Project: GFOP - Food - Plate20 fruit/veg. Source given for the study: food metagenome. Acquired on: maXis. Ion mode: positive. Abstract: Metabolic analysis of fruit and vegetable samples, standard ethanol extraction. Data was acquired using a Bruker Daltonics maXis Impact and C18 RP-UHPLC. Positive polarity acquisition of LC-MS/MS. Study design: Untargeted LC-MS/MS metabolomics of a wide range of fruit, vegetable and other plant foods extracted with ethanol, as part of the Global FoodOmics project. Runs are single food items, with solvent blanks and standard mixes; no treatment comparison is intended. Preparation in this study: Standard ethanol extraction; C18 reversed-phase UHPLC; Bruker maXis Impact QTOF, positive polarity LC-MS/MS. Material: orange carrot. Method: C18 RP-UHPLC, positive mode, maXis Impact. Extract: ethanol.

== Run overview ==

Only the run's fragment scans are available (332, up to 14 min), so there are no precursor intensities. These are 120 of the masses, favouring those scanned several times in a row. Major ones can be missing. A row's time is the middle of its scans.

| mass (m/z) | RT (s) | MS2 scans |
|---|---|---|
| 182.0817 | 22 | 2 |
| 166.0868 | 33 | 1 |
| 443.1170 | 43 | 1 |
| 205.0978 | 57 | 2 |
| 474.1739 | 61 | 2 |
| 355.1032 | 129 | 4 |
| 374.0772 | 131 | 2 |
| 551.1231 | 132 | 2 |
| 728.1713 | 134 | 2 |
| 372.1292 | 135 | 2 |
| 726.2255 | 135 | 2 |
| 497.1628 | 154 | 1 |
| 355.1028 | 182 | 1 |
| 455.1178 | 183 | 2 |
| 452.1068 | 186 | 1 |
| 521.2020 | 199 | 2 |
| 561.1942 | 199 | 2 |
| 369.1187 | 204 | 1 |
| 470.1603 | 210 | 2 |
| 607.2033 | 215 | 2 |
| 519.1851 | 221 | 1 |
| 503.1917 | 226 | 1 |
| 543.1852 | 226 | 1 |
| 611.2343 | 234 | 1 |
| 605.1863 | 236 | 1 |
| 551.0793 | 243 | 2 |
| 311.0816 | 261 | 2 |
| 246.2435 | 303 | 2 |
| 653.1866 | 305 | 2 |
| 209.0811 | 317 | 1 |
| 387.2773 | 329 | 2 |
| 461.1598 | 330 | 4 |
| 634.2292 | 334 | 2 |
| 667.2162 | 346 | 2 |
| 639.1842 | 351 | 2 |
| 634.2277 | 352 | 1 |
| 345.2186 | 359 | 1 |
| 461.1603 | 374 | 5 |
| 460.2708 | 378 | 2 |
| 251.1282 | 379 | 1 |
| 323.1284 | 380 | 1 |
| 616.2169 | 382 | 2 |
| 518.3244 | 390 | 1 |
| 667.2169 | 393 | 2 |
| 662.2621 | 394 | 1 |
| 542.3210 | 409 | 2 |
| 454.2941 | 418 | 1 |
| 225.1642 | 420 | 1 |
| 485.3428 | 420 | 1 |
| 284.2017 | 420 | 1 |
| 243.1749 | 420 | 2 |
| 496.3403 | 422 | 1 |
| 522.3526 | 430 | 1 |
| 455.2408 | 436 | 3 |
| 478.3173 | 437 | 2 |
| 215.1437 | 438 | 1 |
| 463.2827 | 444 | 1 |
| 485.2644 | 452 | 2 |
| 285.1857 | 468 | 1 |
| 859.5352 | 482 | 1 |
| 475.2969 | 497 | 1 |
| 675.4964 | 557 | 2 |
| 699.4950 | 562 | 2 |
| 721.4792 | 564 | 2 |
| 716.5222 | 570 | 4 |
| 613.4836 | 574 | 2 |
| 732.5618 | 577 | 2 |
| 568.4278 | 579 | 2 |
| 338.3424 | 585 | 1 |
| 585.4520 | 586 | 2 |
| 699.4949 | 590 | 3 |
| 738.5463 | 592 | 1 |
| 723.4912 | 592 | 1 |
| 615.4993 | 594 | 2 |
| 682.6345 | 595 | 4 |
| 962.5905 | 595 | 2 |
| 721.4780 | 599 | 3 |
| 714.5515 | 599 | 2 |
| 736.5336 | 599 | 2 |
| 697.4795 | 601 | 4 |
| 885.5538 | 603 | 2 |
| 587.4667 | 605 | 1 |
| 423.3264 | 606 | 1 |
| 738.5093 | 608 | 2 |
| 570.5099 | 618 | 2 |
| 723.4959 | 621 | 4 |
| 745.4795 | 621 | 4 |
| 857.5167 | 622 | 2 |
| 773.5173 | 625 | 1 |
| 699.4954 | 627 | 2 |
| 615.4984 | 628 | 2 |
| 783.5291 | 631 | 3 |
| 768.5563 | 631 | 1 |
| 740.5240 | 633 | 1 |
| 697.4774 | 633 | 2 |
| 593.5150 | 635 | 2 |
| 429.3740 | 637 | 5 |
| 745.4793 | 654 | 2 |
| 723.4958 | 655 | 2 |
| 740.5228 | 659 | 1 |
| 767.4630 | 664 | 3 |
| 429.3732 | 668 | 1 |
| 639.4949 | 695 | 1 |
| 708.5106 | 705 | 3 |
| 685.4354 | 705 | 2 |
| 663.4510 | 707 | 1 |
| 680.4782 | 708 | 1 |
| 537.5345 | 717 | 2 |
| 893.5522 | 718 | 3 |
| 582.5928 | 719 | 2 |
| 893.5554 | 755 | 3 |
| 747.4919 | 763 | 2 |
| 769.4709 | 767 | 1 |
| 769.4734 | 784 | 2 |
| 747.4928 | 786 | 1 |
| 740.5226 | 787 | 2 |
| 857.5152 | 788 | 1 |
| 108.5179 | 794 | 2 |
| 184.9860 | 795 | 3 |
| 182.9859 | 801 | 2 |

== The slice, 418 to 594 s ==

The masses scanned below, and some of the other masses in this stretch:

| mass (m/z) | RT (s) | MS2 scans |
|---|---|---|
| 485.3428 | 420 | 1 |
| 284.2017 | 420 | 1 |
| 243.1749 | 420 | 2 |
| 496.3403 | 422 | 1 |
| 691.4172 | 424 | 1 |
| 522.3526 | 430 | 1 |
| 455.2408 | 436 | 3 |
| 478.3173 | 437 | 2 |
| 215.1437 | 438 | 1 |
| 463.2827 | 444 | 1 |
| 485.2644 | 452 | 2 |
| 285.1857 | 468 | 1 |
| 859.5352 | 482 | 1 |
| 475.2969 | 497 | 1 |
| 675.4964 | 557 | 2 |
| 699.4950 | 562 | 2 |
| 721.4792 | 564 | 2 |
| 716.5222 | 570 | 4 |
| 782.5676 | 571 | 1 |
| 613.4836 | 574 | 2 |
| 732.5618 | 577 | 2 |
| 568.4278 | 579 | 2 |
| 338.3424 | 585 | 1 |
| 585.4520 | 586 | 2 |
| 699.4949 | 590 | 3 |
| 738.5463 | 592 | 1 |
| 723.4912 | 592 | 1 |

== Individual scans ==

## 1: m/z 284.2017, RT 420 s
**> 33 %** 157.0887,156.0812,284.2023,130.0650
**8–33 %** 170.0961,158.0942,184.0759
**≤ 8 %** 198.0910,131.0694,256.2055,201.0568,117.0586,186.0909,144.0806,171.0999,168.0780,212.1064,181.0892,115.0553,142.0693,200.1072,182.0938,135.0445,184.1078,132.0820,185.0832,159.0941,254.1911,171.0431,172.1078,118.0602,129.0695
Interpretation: C19H26NO+; most likely C19H25NO as [M+H]+. No structure assigned.

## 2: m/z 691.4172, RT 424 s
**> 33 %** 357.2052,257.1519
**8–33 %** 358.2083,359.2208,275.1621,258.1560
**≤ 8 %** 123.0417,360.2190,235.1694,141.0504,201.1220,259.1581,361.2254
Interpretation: Composition C40H60NaO8+; not identified further. Class: Prenol lipids.

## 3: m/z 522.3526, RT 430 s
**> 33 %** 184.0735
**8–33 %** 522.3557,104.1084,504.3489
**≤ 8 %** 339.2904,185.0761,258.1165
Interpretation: Composition C26H53NO7P+; not identified further. Class: Glycerophospholipids.

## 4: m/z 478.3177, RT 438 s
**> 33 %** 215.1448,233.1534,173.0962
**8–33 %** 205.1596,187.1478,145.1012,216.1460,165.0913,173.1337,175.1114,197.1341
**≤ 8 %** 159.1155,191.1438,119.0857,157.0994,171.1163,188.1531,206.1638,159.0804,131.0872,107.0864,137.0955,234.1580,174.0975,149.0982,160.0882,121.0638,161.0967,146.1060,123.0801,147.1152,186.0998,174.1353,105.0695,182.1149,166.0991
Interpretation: C27H44NO6+; most likely C27H40O6 as [M+NH4]+. No structure assigned. Class: Prenol lipids.

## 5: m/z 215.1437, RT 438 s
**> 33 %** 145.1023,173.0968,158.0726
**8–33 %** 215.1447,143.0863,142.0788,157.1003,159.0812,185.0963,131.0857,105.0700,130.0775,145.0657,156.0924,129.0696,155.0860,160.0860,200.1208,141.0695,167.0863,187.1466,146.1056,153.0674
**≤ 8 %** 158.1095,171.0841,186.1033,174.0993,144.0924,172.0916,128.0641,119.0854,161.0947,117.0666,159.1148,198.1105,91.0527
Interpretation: Assigned ions: 173.0968 C12H13O+, 145.1023 C11H13+, 143.0863 C11H11+. Composition C15H19O+; not identified further.

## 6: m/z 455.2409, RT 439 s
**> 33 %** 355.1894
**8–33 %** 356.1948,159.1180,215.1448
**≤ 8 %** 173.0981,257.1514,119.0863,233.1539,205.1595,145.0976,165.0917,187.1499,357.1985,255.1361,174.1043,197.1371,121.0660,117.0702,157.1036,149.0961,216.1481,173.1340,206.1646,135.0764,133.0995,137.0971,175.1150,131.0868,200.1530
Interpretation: C25H36NaO6+; most likely C25H36O6 as [M+Na]+. No structure assigned. Class: Prenol lipids.

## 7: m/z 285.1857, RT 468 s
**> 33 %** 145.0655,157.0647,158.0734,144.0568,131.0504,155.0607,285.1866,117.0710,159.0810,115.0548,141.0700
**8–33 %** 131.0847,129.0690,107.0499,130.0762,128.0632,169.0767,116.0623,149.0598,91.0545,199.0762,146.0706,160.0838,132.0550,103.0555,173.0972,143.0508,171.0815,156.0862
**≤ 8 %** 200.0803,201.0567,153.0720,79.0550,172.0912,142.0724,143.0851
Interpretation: Fragments: 157.0647 C11H9O+, 145.0655 C10H9O+. Composition C19H25O2+; not identified further.

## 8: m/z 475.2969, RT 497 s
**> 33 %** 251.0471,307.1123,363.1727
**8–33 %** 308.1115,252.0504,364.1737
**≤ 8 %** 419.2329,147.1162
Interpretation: C28H44O4P+; most likely C28H43O4P as [M+H]+. No structure assigned. Class: Organic phosphoric acids and derivatives.

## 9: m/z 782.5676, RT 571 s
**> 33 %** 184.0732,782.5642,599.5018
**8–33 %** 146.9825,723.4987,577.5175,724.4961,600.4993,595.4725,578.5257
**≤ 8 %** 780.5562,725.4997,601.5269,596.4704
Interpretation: Level 3: C42H82NO8P | [M+Na]+ | PC 34:1 or isomer. Sum composition; the individual chains are not resolved. Class: phosphatidylcholine.

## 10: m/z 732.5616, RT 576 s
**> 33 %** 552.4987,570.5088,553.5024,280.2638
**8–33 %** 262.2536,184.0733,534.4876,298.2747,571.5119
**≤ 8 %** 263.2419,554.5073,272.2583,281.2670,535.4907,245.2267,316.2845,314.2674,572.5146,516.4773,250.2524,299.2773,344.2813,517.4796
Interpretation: C40H78NO10+; most likely C40H77NO10 as [M+H]+. No structure assigned. Class: Sphingolipids.

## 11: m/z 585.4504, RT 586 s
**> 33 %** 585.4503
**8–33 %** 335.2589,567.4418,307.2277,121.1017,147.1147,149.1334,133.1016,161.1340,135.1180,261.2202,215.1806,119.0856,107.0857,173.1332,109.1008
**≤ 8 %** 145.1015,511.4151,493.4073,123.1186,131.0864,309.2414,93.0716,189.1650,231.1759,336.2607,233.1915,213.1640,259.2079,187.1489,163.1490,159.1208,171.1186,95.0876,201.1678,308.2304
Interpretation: Ion formula probably C37H61O5+.

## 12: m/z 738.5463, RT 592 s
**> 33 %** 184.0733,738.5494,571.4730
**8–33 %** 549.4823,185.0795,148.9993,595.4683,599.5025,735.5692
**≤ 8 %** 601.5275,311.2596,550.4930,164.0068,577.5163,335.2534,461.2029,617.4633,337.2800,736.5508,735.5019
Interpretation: Level 3: PC O-34:5 | C42H76NO7P | [M+H]+. Only the total of carbons and double bonds is known.

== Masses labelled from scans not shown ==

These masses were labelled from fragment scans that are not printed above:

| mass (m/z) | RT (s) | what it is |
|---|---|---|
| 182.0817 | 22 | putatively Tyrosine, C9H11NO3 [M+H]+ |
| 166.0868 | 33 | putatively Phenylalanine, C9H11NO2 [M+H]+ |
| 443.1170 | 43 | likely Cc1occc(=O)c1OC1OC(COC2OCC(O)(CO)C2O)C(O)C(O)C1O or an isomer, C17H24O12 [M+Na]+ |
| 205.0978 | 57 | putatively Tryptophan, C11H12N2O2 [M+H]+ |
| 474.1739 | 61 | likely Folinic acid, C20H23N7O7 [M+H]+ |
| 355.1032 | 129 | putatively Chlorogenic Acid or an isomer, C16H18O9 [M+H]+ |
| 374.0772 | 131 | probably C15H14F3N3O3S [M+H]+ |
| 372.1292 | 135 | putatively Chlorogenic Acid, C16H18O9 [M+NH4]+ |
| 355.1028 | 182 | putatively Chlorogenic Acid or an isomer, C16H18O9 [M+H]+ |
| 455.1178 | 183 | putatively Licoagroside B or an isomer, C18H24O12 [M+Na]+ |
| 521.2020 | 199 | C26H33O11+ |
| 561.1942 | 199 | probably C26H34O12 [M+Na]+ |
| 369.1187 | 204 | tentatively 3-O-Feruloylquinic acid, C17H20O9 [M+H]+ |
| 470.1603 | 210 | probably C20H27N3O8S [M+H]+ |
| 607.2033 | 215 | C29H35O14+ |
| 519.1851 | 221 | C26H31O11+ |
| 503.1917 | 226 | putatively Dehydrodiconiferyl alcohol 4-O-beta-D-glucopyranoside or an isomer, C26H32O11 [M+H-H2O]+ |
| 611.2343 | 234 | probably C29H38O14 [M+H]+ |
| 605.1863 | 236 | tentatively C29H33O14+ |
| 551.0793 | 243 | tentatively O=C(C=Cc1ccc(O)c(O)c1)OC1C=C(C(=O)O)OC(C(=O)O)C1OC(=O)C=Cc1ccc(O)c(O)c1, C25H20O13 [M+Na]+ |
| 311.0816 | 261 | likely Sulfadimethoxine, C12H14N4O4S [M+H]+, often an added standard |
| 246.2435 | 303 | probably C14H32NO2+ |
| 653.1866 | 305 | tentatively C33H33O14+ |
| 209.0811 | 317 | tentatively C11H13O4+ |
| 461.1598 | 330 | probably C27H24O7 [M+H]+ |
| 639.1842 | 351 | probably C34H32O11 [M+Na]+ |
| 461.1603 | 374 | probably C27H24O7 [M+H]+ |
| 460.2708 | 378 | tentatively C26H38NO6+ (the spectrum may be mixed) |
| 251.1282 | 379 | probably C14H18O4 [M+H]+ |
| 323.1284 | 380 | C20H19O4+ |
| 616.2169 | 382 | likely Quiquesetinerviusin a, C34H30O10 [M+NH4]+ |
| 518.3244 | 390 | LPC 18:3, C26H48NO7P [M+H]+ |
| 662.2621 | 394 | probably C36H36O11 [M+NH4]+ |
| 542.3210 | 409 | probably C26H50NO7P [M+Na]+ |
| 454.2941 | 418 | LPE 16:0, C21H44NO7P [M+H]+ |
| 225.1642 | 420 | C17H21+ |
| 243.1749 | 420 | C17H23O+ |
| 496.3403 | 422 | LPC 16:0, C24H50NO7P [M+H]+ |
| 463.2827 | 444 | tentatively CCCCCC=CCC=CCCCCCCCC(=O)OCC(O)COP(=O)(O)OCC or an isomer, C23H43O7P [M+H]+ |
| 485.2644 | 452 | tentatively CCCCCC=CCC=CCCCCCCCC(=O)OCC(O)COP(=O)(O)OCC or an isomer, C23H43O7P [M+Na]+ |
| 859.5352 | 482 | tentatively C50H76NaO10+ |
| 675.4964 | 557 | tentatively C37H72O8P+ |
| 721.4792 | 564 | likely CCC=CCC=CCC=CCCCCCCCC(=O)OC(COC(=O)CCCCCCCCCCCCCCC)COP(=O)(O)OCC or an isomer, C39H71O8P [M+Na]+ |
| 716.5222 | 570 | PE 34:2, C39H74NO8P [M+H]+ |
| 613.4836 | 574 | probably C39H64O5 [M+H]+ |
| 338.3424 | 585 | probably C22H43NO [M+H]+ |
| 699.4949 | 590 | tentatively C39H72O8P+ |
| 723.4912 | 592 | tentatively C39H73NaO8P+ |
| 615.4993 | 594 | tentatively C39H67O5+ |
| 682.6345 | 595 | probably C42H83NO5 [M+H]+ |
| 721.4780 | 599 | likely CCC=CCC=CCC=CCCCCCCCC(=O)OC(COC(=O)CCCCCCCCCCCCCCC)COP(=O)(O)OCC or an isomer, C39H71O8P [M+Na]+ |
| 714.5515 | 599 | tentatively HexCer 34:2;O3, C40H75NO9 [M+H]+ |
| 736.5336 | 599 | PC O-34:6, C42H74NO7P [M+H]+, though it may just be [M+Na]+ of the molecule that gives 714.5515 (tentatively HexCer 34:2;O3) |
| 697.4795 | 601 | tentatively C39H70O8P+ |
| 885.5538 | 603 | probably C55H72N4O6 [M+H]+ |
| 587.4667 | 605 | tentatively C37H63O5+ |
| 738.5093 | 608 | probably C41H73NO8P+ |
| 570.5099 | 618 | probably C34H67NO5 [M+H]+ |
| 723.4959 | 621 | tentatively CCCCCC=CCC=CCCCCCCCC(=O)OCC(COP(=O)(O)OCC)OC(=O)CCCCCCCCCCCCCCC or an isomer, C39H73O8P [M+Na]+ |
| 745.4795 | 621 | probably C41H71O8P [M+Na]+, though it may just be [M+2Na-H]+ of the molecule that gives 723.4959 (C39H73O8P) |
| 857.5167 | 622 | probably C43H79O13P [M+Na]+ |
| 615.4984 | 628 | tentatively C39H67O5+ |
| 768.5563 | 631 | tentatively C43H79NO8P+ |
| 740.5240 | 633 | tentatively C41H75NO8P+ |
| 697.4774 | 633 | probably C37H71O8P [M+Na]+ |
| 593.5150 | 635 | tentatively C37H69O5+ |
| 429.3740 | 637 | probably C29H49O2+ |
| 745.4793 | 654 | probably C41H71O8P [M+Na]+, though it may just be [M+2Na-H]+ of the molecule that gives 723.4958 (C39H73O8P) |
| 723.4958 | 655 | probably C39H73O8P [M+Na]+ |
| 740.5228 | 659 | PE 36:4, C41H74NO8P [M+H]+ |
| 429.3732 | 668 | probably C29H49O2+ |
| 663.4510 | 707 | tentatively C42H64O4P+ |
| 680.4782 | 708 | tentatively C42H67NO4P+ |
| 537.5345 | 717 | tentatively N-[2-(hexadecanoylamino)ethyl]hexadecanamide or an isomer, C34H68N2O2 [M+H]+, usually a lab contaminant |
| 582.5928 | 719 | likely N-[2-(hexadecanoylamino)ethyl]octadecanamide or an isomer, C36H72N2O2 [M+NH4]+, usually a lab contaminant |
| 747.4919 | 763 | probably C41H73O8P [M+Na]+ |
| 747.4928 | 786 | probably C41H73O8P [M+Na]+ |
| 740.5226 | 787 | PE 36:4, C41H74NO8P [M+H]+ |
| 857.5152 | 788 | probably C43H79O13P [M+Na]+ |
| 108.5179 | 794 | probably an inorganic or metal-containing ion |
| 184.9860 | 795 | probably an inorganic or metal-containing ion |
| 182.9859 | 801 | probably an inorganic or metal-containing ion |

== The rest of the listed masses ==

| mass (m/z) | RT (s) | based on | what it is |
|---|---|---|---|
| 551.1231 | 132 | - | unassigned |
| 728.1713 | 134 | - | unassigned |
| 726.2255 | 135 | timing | probably [2M+NH4]+ of the molecule that gives 372.1292 (putatively Chlorogenic Acid) |
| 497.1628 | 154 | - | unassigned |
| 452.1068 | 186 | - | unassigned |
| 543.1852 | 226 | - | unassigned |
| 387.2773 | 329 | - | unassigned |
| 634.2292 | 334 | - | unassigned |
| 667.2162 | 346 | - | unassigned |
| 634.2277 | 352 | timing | probably [M+NH4]+ of the molecule that gives 639.1842 (C34H32O11) |
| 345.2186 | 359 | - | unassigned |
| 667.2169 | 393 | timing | probably [M+Na]+ of the molecule that gives 662.2621 (C36H36O11) |
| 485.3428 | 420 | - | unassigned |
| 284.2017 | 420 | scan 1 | probably C19H25NO [M+H]+ |
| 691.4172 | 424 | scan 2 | C40H60NaO8+ |
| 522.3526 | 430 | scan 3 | C26H53NO7P+ |
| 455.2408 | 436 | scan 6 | probably C25H36O6 [M+Na]+ |
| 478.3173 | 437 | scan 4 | probably C27H40O6 [M+NH4]+ |
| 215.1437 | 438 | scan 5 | C15H19O+ |
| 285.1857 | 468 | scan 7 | C19H25O2+ |
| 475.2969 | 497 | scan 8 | probably C28H43O4P [M+H]+ |
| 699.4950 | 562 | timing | probably [M+H]+ of the molecule that gives 721.4792 (C39H71O8P) |
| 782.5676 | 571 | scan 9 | tentatively PC 34:1 or an isomer, C42H82NO8P [M+Na]+ |
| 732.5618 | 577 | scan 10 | probably C40H77NO10 [M+H]+ |
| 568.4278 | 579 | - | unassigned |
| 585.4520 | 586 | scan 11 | tentatively C37H61O5+ |
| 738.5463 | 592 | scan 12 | PC O-34:5, C42H76NO7P [M+H]+ |
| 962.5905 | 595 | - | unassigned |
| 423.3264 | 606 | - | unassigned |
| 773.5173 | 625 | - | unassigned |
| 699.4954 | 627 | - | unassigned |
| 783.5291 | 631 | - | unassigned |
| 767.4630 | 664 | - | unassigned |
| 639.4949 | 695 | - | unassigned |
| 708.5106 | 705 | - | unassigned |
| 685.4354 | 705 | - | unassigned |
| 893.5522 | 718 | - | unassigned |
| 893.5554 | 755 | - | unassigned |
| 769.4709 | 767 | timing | probably [M+2Na-H]+ of the molecule that gives 747.4919 (C41H73O8P) |
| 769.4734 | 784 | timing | probably [M+2Na-H]+ of the molecule that gives 747.4928 (C41H73O8P) |

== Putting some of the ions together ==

- At 135 s, 2 masses probably come from one molecule, putatively Chlorogenic Acid (C16H18O9): 372.1292 [M+NH4]+ and 726.2255 [2M+NH4]+.
- At 351 s, 2 masses probably come from one molecule, C34H32O11: 639.1842 [M+Na]+ and 634.2277 [M+NH4]+.
- At 394 s, 2 masses probably come from one molecule, C36H36O11: 662.2621 [M+NH4]+ and 667.2169 [M+Na]+.
- At 564 s, 2 masses probably come from one molecule, likely CCC=CCC=CCC=CCCCCCCCC(=O)OC(COC(=O)CCCCCCCCCCCCCCC)COP(=O)(O)OCC or an isomer (C39H71O8P): 721.4792 [M+Na]+ and 699.4950 [M+H]+.
- At 763 s, 2 masses probably come from one molecule, C41H73O8P: 747.4919 [M+Na]+ and 769.4709 [M+2Na-H]+.
- At 786 s, 2 masses probably come from one molecule, C41H73O8P: 747.4928 [M+Na]+ and 769.4734 [M+2Na-H]+.